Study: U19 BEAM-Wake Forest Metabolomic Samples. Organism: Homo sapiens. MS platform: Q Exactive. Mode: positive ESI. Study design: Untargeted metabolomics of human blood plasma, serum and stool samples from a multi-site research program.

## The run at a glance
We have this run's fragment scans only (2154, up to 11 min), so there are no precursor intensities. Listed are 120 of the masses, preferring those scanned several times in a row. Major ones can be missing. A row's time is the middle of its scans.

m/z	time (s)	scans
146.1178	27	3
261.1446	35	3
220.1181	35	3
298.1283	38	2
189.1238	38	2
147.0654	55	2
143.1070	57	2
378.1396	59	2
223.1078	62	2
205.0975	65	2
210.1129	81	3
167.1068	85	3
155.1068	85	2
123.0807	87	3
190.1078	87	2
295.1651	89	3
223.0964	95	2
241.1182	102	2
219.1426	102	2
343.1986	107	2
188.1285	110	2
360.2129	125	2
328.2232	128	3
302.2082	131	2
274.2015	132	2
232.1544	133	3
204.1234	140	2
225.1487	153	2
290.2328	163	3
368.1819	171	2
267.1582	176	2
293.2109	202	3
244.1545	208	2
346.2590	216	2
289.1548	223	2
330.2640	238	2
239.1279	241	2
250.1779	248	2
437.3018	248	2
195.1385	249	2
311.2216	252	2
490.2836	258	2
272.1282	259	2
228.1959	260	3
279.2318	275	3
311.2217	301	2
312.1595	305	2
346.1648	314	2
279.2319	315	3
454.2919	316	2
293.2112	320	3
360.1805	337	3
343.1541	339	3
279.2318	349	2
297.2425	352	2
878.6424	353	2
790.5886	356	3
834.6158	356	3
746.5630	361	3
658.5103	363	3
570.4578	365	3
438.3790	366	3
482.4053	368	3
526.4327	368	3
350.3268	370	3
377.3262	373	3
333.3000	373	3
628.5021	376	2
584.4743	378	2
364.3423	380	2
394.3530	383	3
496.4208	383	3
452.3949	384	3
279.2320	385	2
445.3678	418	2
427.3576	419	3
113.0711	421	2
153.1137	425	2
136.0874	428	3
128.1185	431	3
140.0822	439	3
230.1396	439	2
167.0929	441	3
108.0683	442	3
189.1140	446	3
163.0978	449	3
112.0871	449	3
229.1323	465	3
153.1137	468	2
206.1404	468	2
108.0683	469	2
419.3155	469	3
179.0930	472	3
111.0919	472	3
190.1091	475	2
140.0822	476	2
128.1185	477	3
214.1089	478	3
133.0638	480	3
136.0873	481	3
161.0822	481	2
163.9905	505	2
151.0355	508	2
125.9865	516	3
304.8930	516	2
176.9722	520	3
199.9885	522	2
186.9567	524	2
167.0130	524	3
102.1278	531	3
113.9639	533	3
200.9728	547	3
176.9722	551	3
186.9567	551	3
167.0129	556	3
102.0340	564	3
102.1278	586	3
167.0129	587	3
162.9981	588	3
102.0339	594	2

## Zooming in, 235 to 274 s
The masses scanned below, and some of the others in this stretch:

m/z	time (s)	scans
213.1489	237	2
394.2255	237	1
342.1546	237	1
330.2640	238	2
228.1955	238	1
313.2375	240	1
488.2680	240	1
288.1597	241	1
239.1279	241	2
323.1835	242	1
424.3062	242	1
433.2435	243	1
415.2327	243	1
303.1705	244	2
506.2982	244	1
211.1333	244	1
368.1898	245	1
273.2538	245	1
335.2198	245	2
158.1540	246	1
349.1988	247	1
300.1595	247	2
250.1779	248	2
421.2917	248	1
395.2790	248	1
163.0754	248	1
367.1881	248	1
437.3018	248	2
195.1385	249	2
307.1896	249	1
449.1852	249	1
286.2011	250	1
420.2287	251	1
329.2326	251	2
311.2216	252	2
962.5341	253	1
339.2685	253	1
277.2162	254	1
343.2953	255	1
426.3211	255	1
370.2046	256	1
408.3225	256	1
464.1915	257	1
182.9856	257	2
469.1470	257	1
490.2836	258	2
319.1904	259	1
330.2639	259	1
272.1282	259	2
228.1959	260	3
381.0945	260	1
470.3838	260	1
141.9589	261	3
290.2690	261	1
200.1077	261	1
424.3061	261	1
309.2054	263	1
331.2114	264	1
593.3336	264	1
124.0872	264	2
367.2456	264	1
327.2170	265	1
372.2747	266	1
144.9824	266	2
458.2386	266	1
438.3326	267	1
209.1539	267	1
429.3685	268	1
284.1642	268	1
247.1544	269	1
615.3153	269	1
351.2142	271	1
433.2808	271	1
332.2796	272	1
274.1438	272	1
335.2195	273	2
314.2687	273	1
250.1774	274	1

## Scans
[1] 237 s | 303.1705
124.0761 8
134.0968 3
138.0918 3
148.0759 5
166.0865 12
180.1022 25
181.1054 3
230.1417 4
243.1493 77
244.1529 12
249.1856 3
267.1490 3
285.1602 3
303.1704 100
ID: Ion C17H23N2O3+, likely [M+H]+ of C17H22N2O3; structure open. Estimated probability 0.98. Class: Tetrapyrroles and derivatives.
Peak assignments:
  124.0761: C7H10NO+ (C10H13NO2 lost)
  148.0759: C9H10NO+ (C8H13NO2 lost)
  166.0865: C9H12NO2+ (C8H11NO lost)
  180.1022: C10H14NO2+ (C7H9NO lost)
  243.1493: C15H19N2O+ (C2H4O2 lost)
  267.1490: C17H19N2O+ (2 H2O lost)
  285.1602: C17H21N2O2+ (H2O lost)
  303.1704: precursor
Candidates for C17H22N2O3 [M+H]+, with the chance of each:
  16% CCC1=C(C)C(=O)NC1=Cc1[nH]c(C)c(CCC(=O)O)c1C
  84% something else

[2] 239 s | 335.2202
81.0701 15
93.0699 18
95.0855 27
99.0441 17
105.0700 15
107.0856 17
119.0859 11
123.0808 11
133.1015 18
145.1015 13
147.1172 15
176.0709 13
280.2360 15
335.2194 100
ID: Fragments with one fitting formula: 147.1172 C11H15+, 145.1015 C11H13+, 133.1015 C10H13+, 123.0808 C8H11O+, 119.0859 C9H11+, 107.0856 C8H11+, 105.0700 C8H9+, 99.0441 C5H7O2+, 95.0855 C7H11+, 93.0699 C7H9+, 81.0701 C6H9+. No formula scored well. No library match.

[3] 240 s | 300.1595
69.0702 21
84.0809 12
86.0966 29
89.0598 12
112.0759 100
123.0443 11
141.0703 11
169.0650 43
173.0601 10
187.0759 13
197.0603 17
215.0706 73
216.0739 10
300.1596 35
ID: [M+H]+ of C18H21NO3; best candidate, uncertain: O=C(C=CC=CC=Cc1ccc(O)c(O)c1)N1CCCCC1. Estimated probability 0.56.
Peak assignments:
  69.0702: C5H9+
  84.0809: C5H10N+
  86.0966: C5H12N+
  112.0759: C6H10NO+ (C12H12O2 lost)
  123.0443: C7H7O2+ (C11H15NO lost)
  141.0703: C11H9+ (C7H13NO3 lost)
  169.0650: C12H9O+ (C6H13NO2 lost)
  173.0601: C11H9O2+ (C7H13NO lost)
  187.0759: C12H11O2+ (C6H11NO lost)
  197.0603: C13H9O2+ (C5H13NO lost)
  215.0706: C13H11O3+ (C5H11N lost)
  300.1596: precursor
Candidates for C18H21NO3 [M+H]+, with the chance of each:
  56% O=C(C=CC=CC=Cc1ccc(O)c(O)c1)N1CCCCC1
  44% something else

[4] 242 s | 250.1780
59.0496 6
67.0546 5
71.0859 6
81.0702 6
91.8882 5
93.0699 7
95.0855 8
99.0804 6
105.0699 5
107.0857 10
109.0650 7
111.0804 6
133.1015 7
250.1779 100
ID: Tentatively 13-aminotridec-8-enoic acid, NCCCCC=CCCCCCCC(=O)O or a related isomer (C13H25NO2, [M+Na]+). Estimated probability 0.59. Class: Fatty Acyls. This ion alone may not settle the call.
Peak assignments:
  59.0496: C3H7O+ (C10H18NNaO lost)
  67.0546: C5H7+ (C8H18NNaO2 lost)
  71.0859: C5H11+ (C8H14NNaO2 lost)
  81.0702: C6H9+ (C7H16NNaO2 lost)
  93.0699: C7H9+
  95.0855: C7H11+ (C6H14NNaO2 lost)
  99.0804: C6H11O+ (C7H14NNaO lost)
  105.0699: C8H9+
  107.0857: C8H11+
  109.0650: C7H9O+
  111.0804: C7H11O+ (C6H14NNaO lost)
  133.1015: C10H13+
  250.1779: precursor

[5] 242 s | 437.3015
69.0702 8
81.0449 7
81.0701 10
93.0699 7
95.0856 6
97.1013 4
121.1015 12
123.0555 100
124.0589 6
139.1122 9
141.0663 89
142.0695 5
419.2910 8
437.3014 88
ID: Ion C24H41N2O5+, likely [M+H]+ of C24H40N2O5; structure open. Estimated probability 0.77.
Peak assignments:
  69.0702: C5H9+
  81.0449: C4H5N2+
  81.0701: C6H9+
  93.0699: C7H9+
  95.0856: C7H11+
  97.1013: C7H13+
  121.1015: C9H13+
  123.0555: C6H7N2O+
  139.1122: C9H15O+
  141.0663: C6H9N2O2+
  419.2910: C24H39N2O4+ (H2O lost)
  437.3014: precursor

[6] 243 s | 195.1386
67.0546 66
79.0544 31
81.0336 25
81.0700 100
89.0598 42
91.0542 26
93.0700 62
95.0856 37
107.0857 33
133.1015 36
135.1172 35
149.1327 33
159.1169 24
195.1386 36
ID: Ion formula C12H19O2+; adduct and structure open. Estimated probability 1.00.
Peak assignments:
  67.0546: C5H7+ (C7H12O2 lost)
  79.0544: C6H7+ (C6H12O2 lost)
  81.0336: C5H5O+ (C7H14O lost)
  81.0700: C6H9+ (C6H10O2 lost)
  91.0542: C7H7+ (C5H12O2 lost)
  93.0700: C7H9+ (C5H10O2 lost)
  95.0856: C7H11+ (C5H8O2 lost)
  107.0857: C8H11+ (C4H8O2 lost)
  133.1015: C10H13+ (C2H6O2 lost)
  135.1172: C10H15+ (C2H4O2 lost)
  149.1327: C11H17+ (CH2O2 lost)
  159.1169: C12H15+ (2 H2O lost)
  195.1386: precursor

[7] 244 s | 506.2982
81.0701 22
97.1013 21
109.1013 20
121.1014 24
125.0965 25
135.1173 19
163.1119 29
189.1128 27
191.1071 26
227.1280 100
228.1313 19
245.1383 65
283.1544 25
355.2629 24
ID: Tentative composition C24H44NO10+. Estimated probability 0.88.
Peak assignments:
  81.0701: C6H9+
  97.1013: C7H13+
  109.1013: C8H13+
  121.1014: C9H13+
  125.0965: C8H13O+
  135.1173: C10H15+
  163.1119: C11H15O+
  189.1128: C9H17O4+
  191.1071: C12H15O2+
  227.1280: C12H19O4+
  245.1383: C12H21O5+
  283.1544: C15H23O5+

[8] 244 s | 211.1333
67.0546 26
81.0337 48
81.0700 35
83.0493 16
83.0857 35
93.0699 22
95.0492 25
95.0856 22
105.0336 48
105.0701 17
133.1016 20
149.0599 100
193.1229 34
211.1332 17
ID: Ion formula C12H19O3+; adduct and structure open. Estimated probability 1.00.
Peak assignments:
  67.0546: C5H7+ (C7H12O3 lost)
  81.0337: C5H5O+ (C7H14O2 lost)
  81.0700: C6H9+ (C6H10O3 lost)
  83.0493: C5H7O+ (C7H12O2 lost)
  83.0857: C6H11+ (C6H8O3 lost)
  93.0699: C7H9+ (C5H10O3 lost)
  95.0492: C6H7O+ (C6H12O2 lost)
  95.0856: C7H11+ (C5H8O3 lost)
  105.0336: C7H5O+
  105.0701: C8H9+ (C4H10O3 lost)
  133.1016: C10H13+ (C2H6O3 lost)
  149.0599: C9H9O2+
  193.1229: C12H17O2+ (H2O lost)
  211.1332: precursor

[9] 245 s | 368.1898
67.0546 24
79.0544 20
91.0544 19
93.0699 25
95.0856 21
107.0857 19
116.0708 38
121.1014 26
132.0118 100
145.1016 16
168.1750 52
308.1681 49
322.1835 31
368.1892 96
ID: Ion C19H30NO4S+, likely [M+H]+ of C19H29NO4S; structure open. Estimated probability 0.89.
Peak assignments:
  67.0546: C5H7+
  79.0544: C6H7+
  91.0544: C7H7+
  93.0699: C7H9+
  95.0856: C7H11+
  107.0857: C8H11+
  116.0708: C5H10NO2+
  121.1014: C9H13+
  132.0118: C4H6NO2S+
  145.1016: C11H13+
  168.1750: C11H22N+
  308.1681: C17H26NO2S+ (C2H4O2 lost)
  322.1835: C18H28NO2S+ (CH2O2 lost)
  368.1892: precursor

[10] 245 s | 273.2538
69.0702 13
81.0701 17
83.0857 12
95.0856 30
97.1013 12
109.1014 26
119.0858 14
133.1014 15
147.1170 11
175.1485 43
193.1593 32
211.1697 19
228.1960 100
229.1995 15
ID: Tentative composition C15H33N2O2+. This spectrum alone may not be enough to confirm it. Estimated probability 0.67.
Peak assignments:
  69.0702: C5H9+
  81.0701: C6H9+
  83.0857: C6H11+ (C9H22N2O2 lost)
  95.0856: C7H11+
  97.1013: C7H13+ (C8H20N2O2 lost)
  109.1014: C8H13+
  119.0858: C9H11+
  133.1014: C10H13+
  147.1170: C11H15+
  228.1960: C13H26NO2+ (C2H7N lost)

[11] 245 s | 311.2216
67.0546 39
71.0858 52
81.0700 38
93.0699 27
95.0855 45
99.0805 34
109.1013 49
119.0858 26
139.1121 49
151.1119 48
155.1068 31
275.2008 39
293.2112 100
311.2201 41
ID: Ion formula C18H31O4+; adduct and structure open. Estimated probability 1.00.
Peak assignments:
  67.0546: C5H7+
  71.0858: C5H11+
  81.0700: C6H9+
  93.0699: C7H9+
  95.0855: C7H11+
  99.0805: C6H11O+
  109.1013: C8H13+
  119.0858: C9H11+ (C9H20O4 lost)
  139.1121: C9H15O+ (C9H16O3 lost)
  151.1119: C10H15O+ (C8H16O3 lost)
  155.1068: C9H15O2+ (C9H16O2 lost)
  275.2008: C18H27O2+ (2 H2O lost)
  293.2112: C18H29O3+ (H2O lost)
  311.2201: precursor

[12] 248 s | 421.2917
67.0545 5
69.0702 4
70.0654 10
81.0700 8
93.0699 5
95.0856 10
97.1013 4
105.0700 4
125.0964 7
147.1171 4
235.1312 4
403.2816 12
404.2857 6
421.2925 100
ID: Losses from the precursor: H2O to 403.2816. Fragments with one fitting formula: 147.1171 C11H15+, 125.0964 C8H13O+, 105.0700 C8H9+, 97.1013 C7H13+, 95.0856 C7H11+, 93.0699 C7H9+, 81.0700 C6H9+, 70.0654 C4H8N+, 69.0702 C5H9+, 67.0545 C5H7+. Ranked ion formulas (unconfirmed): C20H41N2O7+, score 0.25. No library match.

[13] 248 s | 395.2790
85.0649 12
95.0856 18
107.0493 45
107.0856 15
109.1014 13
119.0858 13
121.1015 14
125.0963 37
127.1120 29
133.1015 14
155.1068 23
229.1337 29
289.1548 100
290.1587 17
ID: Tentative composition C23H39O5+. Estimated probability 0.78.
Peak assignments:
  85.0649: C5H9O+
  95.0856: C7H11+
  107.0493: C7H7O+
  107.0856: C8H11+
  109.1014: C8H13+
  119.0858: C9H11+
  121.1015: C9H13+
  125.0963: C8H13O+
  127.1120: C8H15O+
  133.1015: C10H13+
  155.1068: C9H15O2+

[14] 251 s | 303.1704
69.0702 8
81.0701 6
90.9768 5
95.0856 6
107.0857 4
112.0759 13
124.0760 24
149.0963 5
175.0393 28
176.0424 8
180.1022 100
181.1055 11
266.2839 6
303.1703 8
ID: Tentative composition C17H23N2O3+. Estimated probability 0.51.
Peak assignments:
  69.0702: C5H9+
  81.0701: C6H9+
  95.0856: C7H11+
  107.0857: C8H11+ (C9H12N2O3 lost)
  112.0759: C6H10NO+ (C11H13NO2 lost)
  124.0760: C7H10NO+ (C10H13NO2 lost)
  149.0963: C10H13O+ (C7H10N2O2 lost)
  175.0393: C10H7O3+ (C7H16N2 lost)
  180.1022: C10H14NO2+ (C7H9NO lost)
  303.1703: precursor
Candidates for C17H19NO3 [M+NH4]+, with the chance of each:
  21% Piperine, O=C(C=CC=Cc1ccc2c(c1)OCO2)N1CCCCC1
  79% something else

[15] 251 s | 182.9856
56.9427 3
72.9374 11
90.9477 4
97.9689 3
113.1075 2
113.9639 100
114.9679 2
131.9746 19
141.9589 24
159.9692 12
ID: Reads as inorganic or metal-containing ion. Estimated probability 0.80.

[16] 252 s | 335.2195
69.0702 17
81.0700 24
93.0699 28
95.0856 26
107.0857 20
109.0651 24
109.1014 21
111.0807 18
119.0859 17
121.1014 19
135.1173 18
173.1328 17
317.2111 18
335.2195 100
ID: A weak lead: FA 18:2;O2, C18H32O4, [M+Na]+. This ion alone may not settle the call. Estimated probability 0.55.
Peak assignments:
  69.0702: C5H9+
  81.0700: C6H9+
  93.0699: C7H9+
  95.0856: C7H11+
  107.0857: C8H11+
  109.0651: C7H9O+
  109.1014: C8H13+
  111.0807: C7H11O+
  119.0859: C9H11+
  121.1014: C9H13+
  135.1173: C10H15+
  173.1328: C13H17+
  335.2195: precursor

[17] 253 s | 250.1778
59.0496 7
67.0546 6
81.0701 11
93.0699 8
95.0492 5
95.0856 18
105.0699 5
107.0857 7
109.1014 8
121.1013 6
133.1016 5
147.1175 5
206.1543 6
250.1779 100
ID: Tentatively 13-aminotridec-8-enoic acid, NCCCCC=CCCCCCCC(=O)O or a related isomer (C13H25NO2, [M+Na]+). Estimated probability 0.60. Class: Fatty Acyls. This ion alone may not settle the call.
Peak assignments:
  59.0496: C3H7O+ (C10H18NNaO lost)
  67.0546: C5H7+ (C8H18NNaO2 lost)
  81.0701: C6H9+ (C7H16NNaO2 lost)
  93.0699: C7H9+
  95.0492: C6H7O+
  95.0856: C7H11+ (C6H14NNaO2 lost)
  105.0699: C8H9+
  107.0857: C8H11+
  109.1014: C8H13+ (C5H12NNaO2 lost)
  121.1013: C9H13+
  133.1016: C10H13+
  147.1175: C11H15+
  250.1779: precursor

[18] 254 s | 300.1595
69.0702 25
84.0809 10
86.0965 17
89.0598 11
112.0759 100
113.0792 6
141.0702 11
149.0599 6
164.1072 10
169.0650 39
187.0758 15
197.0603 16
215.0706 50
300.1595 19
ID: Ion C18H22NO3+, likely [M+H]+ of C18H21NO3; structure open. Estimated probability 0.98.
Peak assignments:
  69.0702: C5H9+
  84.0809: C5H10N+
  86.0965: C5H12N+
  112.0759: C6H10NO+ (C12H12O2 lost)
  141.0702: C11H9+ (C7H13NO3 lost)
  149.0599: C9H9O2+ (C9H13NO lost)
  164.1072: C10H14NO+ (C8H8O2 lost)
  169.0650: C12H9O+ (C6H13NO2 lost)
  187.0758: C12H11O2+ (C6H11NO lost)
  197.0603: C13H9O2+ (C5H13NO lost)
  215.0706: C13H11O3+ (C5H11N lost)
  300.1595: precursor
Candidates for C18H21NO3 [M+H]+, with the chance of each:
  45% O=C(C=CC=CC=Cc1ccc(O)c(O)c1)N1CCCCC1
  9% O=C(CC=CC=Cc1ccc2c(c1)OCO2)N1CCCCC1
  46% something else

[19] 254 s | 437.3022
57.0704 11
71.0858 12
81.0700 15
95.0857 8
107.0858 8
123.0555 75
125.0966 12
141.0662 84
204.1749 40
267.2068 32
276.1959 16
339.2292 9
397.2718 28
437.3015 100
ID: Tentative composition C24H41N2O5+. A better scan would help confirm this. Estimated probability 0.74.
Peak assignments:
  57.0704: C4H9+
  71.0858: C5H11+
  81.0700: C6H9+
  95.0857: C7H11+
  107.0858: C8H11+
  123.0555: C6H7N2O+
  125.0966: C8H13O+
  141.0662: C6H9N2O2+
  204.1749: C14H22N+
  267.2068: C15H27N2O2+ (C9H14O3 lost)
  276.1959: C17H26NO2+ (C7H15NO3 lost)
  339.2292: C18H31N2O4+ (C6H10O lost)
  437.3015: precursor

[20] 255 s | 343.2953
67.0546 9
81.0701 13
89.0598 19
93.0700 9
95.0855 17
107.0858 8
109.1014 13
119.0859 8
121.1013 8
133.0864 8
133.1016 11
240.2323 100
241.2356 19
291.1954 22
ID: Tentative composition C19H39N2O3+. Estimated probability 0.84. Class: Carboxylic acids and derivatives.
Peak assignments:
  67.0546: C5H7+
  81.0701: C6H9+
  93.0700: C7H9+
  95.0855: C7H11+
  107.0858: C8H11+
  109.1014: C8H13+
  119.0859: C9H11+
  121.1013: C9H13+
  133.1016: C10H13+
  240.2323: C15H30NO+ (C4H9NO2 lost)

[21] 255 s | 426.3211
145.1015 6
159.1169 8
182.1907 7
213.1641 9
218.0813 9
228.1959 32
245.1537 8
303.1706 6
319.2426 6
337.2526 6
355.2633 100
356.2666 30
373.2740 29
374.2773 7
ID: Ion formula C24H44NO5+; adduct and structure open. Estimated probability 1.00. Class: Steroids and steroid derivatives.
Peak assignments:
  145.1015: C11H13+
  159.1169: C12H15+
  182.1907: C12H24N+
  213.1641: C16H21+
  228.1959: C13H26NO2+ (C11H18O3 lost)
  337.2526: C24H33O+
  355.2633: C24H35O2+
  373.2740: C24H37O3+ (2 H2O + NH3 lost)

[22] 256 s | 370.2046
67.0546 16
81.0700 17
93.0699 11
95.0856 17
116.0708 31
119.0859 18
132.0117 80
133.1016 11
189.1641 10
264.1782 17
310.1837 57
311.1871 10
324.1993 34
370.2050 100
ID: Ion C19H32NO4S+, likely [M+H]+ of C19H31NO4S; structure open. Estimated probability 0.88. Class: Carboxylic acids and derivatives.
Peak assignments:
  67.0546: C5H7+
  81.0700: C6H9+
  93.0699: C7H9+
  95.0856: C7H11+
  116.0708: C5H10NO2+
  119.0859: C9H11+
  132.0117: C4H6NO2S+
  133.1016: C10H13+
  189.1641: C14H21+ (C5H11NO4S lost)
  264.1782: C16H26NS+ (C3H6O4 lost)
  310.1837: C17H28NO2S+ (C2H4O2 lost)
  324.1993: C18H30NO2S+ (CH2O2 lost)
  370.2050: precursor

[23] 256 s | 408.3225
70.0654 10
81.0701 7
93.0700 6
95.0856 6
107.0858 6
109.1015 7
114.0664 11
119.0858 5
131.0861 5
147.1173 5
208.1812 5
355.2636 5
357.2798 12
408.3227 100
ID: Tentative composition C23H42N3O3+. Estimated probability 0.79.
Peak assignments:
  70.0654: C4H8N+
  81.0701: C6H9+
  93.0700: C7H9+
  95.0856: C7H11+
  107.0858: C8H11+
  109.1015: C8H13+
  114.0664: C4H8N3O+
  119.0858: C9H11+
  131.0861: C10H11+
  147.1173: C11H15+
  208.1812: C12H22N3+
  408.3227: precursor

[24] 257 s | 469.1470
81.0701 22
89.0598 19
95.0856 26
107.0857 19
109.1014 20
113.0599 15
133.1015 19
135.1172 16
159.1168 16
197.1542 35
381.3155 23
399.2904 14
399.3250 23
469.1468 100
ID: Ion C23H26NaO9+, likely [M+Na]+ of C23H26O9; structure open. Estimated probability 0.93. Class: Benzene and substituted derivatives. This ion alone may not settle the call.
Peak assignments:
  81.0701: C6H9+
  89.0598: C4H9O2+
  95.0856: C7H11+
  107.0857: C8H11+
  109.1014: C8H13+
  113.0599: C6H9O2+
  133.1015: C10H13+
  135.1172: C10H15+
  159.1168: C12H15+
  197.1542: C12H21O2+
  469.1468: precursor

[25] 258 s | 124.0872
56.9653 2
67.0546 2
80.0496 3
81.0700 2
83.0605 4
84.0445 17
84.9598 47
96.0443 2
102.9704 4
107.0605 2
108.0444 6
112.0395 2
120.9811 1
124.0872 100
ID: Tentative composition C6H10N3+. This spectrum alone may not be enough to confirm it.

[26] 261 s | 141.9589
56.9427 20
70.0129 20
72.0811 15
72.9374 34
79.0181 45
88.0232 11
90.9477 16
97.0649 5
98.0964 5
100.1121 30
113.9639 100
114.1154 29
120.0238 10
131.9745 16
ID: Likely iron adduct ion: FeC3H4NO2+. Estimated probability 0.97.

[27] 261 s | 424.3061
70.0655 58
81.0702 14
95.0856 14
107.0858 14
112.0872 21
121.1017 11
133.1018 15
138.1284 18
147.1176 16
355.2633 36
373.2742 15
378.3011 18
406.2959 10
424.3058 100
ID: Ion C24H42NO5+, likely [M+H]+ of C24H41NO5; structure open. Estimated probability 0.82.
Peak assignments:
  70.0655: C4H8N+
  81.0702: C6H9+
  95.0856: C7H11+
  107.0858: C8H11+
  121.1017: C9H13+
  133.1018: C10H13+
  138.1284: C9H16N+
  147.1176: C11H15+
  378.3011: C23H40NO3+ (CH2O2 lost)
  406.2959: C24H40NO4+ (H2O lost)
  424.3058: precursor

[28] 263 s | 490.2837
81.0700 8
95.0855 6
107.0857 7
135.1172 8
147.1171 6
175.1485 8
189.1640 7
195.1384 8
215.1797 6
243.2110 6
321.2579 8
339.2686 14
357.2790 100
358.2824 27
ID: Ion formula C24H44NO7S+; adduct and structure open.

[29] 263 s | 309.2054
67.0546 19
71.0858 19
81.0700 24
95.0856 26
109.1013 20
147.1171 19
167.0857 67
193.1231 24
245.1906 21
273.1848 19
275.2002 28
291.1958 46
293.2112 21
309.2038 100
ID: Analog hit: FA 18:3;O2 | [M+H-H2O]+ | delta +15.9949 | +O. Ion formula C18H29O4+. The scaffold is a hypothesis.
Peak assignments:
  67.0546: C5H7+
  81.0700: C6H9+
  95.0856: C7H11+
  109.1013: C8H13+
  147.1171: C11H15+ (C7H14O4 lost)
  193.1231: C12H17O2+ (C6H12O2 lost)
  291.1958: C18H27O3+ (H2O lost)
  309.2038: precursor

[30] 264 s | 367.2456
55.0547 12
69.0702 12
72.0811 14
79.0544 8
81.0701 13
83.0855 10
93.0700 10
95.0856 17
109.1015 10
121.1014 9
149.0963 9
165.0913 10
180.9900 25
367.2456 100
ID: Fragments with one fitting formula: 165.0913 C10H13O2+, 149.0963 C10H13O+, 121.1014 C9H13+, 109.1015 C8H13+, 95.0856 C7H11+, 93.0700 C7H9+, 83.0855 C6H11+, 81.0701 C6H9+, 79.0544 C6H7+, 72.0811 C4H10N+, 69.0702 C5H9+, 55.0547 C4H7+. No formula scored well. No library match.

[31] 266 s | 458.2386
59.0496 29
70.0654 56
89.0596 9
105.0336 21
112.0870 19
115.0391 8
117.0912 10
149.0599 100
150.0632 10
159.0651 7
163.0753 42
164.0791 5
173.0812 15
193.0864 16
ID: Ion formula C22H36NO9+; adduct and structure open. Estimated probability 0.96. Class: Benzene and substituted derivatives.
Peak assignments:
  59.0496: C3H7O+
  89.0596: C4H9O2+
  105.0336: C7H5O+
  115.0391: C5H7O3+
  117.0912: C6H13O2+
  149.0599: C9H9O2+
  159.0651: C7H11O4+
  163.0753: C10H11O2+
  173.0812: C8H13O4+
  193.0864: C11H13O3+

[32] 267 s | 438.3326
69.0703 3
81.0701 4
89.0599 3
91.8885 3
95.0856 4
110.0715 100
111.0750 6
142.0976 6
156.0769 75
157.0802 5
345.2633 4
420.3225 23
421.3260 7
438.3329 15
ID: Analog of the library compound (CCCCCCCCCCCCCCCCCC(=O)NC(Cc1c[nH]cn1)C(=O)O); mass difference +15.9949, +O. That gives C24H43N3O4 ([M+H]+). Probably an extra oxygen (hydroxylated or oxidized form); the site is not known. The scaffold is a hypothesis.
Peak assignments:
  69.0703: C5H9+
  81.0701: C6H9+
  95.0856: C7H11+
  110.0715: C5H8N3+
  156.0769: C6H10N3O2+
  420.3225: C24H42N3O3+ (H2O lost)
  438.3329: precursor

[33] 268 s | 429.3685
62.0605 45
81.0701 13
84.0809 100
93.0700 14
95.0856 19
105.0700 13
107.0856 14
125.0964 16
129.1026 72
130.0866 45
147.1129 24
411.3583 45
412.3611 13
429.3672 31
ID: Ion C24H49N2O4+, likely [M+H]+ of C24H48N2O4; structure open. Estimated probability 0.94.
Peak assignments:
  62.0605: C2H8NO+
  81.0701: C6H9+
  84.0809: C5H10N+
  93.0700: C7H9+
  95.0856: C7H11+
  105.0700: C8H9+
  107.0856: C8H11+
  125.0964: C8H13O+
  129.1026: C6H13N2O+
  130.0866: C6H12NO2+
  147.1129: C6H15N2O2+
  411.3583: C24H47N2O3+ (H2O lost)
  429.3672: precursor
Candidates for C24H48N2O4 [M+H]+, with the chance of each:
  23% 6-amino-2-(12-hydroxyoctadecanoylamino)hexanoic acid, CCCCCCC(O)CCCCCCCCCCC(=O)NC(CCCCN)C(=O)O
  5% CCCCCCCCCCCCCCCC(O)CC(=O)NC(CCCCN)C(=O)O (in silico)
  72% something else

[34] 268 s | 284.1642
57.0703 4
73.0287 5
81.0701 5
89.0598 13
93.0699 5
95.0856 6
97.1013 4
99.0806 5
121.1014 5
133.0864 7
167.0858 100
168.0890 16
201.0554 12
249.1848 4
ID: Ion formula C18H22NO2+; adduct and structure open. Estimated probability 0.99.
Peak assignments:
  57.0703: C4H9+
  73.0287: C3H5O2+
  81.0701: C6H9+
  93.0699: C7H9+ (C11H13NO2 lost)
  95.0856: C7H11+ (C11H11NO2 lost)
  97.1013: C7H13+ (C11H9NO2 lost)
  99.0806: C6H11O+ (C12H11NO lost)
  121.1014: C9H13+ (C9H9NO2 lost)
  167.0858: C13H11+ (C5H11NO2 lost)
Candidates for C18H18O2 [M+NH4]+, with the chance of each:
  9% benzhydryl 3-methylbut-2-enoate, CC(C)=CC(=O)OC(c1ccccc1)c1ccccc1
  3% CC=C(C)C(=O)OC(c1ccccc1)c1ccccc1 (in silico)
  88% something else

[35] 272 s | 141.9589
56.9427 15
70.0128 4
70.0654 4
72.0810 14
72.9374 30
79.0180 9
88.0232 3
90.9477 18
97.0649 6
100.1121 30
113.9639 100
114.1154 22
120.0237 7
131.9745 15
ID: Reads as inorganic or metal-containing ion. Estimated probability 0.80.

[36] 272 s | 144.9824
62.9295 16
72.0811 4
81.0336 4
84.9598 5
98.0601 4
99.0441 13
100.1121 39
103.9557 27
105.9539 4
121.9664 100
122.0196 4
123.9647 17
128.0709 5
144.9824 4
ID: Reads as inorganic or metal-containing ion. A better scan would help confirm this. Estimated probability 0.78.

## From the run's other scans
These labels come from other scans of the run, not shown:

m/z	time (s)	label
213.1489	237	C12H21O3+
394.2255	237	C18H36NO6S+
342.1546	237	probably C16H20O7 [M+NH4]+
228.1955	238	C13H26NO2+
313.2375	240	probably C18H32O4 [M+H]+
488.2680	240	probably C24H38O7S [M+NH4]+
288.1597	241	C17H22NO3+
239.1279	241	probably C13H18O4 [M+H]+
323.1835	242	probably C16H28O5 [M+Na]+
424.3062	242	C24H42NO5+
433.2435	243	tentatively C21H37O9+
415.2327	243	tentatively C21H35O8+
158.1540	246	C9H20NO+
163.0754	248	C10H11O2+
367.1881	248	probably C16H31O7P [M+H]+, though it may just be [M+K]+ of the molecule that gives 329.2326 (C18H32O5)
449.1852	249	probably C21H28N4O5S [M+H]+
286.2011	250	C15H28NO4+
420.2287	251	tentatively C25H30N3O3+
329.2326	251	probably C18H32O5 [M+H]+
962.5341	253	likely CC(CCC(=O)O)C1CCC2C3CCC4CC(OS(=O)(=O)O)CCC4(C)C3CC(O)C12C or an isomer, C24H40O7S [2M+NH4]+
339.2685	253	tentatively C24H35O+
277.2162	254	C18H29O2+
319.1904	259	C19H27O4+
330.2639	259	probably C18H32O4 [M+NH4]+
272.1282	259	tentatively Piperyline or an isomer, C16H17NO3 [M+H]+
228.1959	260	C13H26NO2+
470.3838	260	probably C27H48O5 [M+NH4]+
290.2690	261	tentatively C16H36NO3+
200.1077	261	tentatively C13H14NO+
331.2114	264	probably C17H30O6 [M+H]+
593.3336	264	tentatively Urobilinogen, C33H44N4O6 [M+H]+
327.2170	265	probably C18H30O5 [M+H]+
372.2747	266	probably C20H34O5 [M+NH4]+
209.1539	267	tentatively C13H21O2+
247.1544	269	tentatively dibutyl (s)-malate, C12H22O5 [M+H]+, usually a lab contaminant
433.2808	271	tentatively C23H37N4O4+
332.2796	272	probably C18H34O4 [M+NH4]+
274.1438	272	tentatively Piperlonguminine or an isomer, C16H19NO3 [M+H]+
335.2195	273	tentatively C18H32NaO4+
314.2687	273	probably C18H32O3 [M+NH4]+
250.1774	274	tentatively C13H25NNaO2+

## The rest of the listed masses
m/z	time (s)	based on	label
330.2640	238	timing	probably [M+NH4]+ of the molecule that gives 313.2375 (C18H32O4)
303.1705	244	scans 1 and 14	probably C17H22N2O3 [M+H]+
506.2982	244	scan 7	tentatively C24H44NO10+
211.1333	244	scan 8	C12H19O3+
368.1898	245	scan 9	probably C19H29NO4S [M+H]+
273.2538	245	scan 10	tentatively C15H33N2O2+
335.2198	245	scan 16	tentatively FA 18:2;O2, C18H32O4 [M+Na]+
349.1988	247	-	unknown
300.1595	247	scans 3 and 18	tentatively O=C(C=CC=CC=Cc1ccc(O)c(O)c1)N1CCCCC1, C18H21NO3 [M+H]+
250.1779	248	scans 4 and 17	tentatively 13-aminotridec-8-enoic acid or an isomer, C13H25NO2 [M+Na]+
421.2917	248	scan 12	unknown
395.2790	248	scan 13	tentatively C23H39O5+
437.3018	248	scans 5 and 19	probably C24H40N2O5 [M+H]+
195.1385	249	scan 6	C12H19O2+
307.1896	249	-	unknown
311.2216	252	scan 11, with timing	probably [M+H-H2O]+ of the molecule that gives 329.2326 (C18H32O5)
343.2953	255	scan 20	tentatively C19H39N2O3+
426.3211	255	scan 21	C24H44NO5+
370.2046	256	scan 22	probably C19H31NO4S [M+H]+
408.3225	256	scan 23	tentatively C23H42N3O3+
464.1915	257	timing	probably [M+NH4]+ of the molecule that gives 469.1470 (C23H26O9)
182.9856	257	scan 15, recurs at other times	probably an inorganic or metal-containing ion (perhaps background, or a peak's tail)
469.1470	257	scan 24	probably C23H26O9 [M+Na]+
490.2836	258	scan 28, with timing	probably [M+NH4]+ of the molecule that gives 962.5341 (C24H40O7S)
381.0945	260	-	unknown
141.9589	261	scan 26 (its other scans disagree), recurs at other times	probably an iron adduct ion (perhaps background, or a peak's tail)
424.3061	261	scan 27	probably C24H41NO5 [M+H]+
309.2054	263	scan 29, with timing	probably [M+H-H2O]+ of the molecule that gives 327.2170 (C18H30O5)
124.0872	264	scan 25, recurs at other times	tentatively C6H10N3+ (perhaps background, or a peak's tail)
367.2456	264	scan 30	unknown
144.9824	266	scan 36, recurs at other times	probably an inorganic or metal-containing ion (perhaps background, or a peak's tail)
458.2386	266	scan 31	C22H36NO9+
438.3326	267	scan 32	probably C24H43N3O4 [M+H]+
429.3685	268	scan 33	probably C24H48N2O4 [M+H]+
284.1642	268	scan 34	C18H22NO2+
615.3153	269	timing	probably [M+Na]+ of the molecule that gives 593.3336 (tentatively Urobilinogen)
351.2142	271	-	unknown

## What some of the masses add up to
- At 240 s, 2 masses probably come from one molecule, C18H32O4: 313.2375 [M+H]+ and 330.2640 [M+NH4]+.
- At 251 s, 2 masses probably come from one molecule, C18H32O5: 329.2326 [M+H]+ and 311.2216 [M+H-H2O]+.
- At 253 s, 2 masses probably come from one molecule, likely CC(CCC(=O)O)C1CCC2C3CCC4CC(OS(=O)(=O)O)CCC4(C)C3CC(O)C12C or an isomer (C24H40O7S): 962.5341 [2M+NH4]+ and 490.2836 [M+NH4]+.
- At 257 s, 2 masses probably come from one molecule, C23H26O9: 469.1470 [M+Na]+ and 464.1915 [M+NH4]+.
- At 264 s, 2 masses probably come from one molecule, tentatively Urobilinogen (C33H44N4O6): 593.3336 [M+H]+ and 615.3153 [M+Na]+.
- At 265 s, 2 masses probably come from one molecule, C18H30O5: 327.2170 [M+H]+ and 309.2054 [M+H-H2O]+.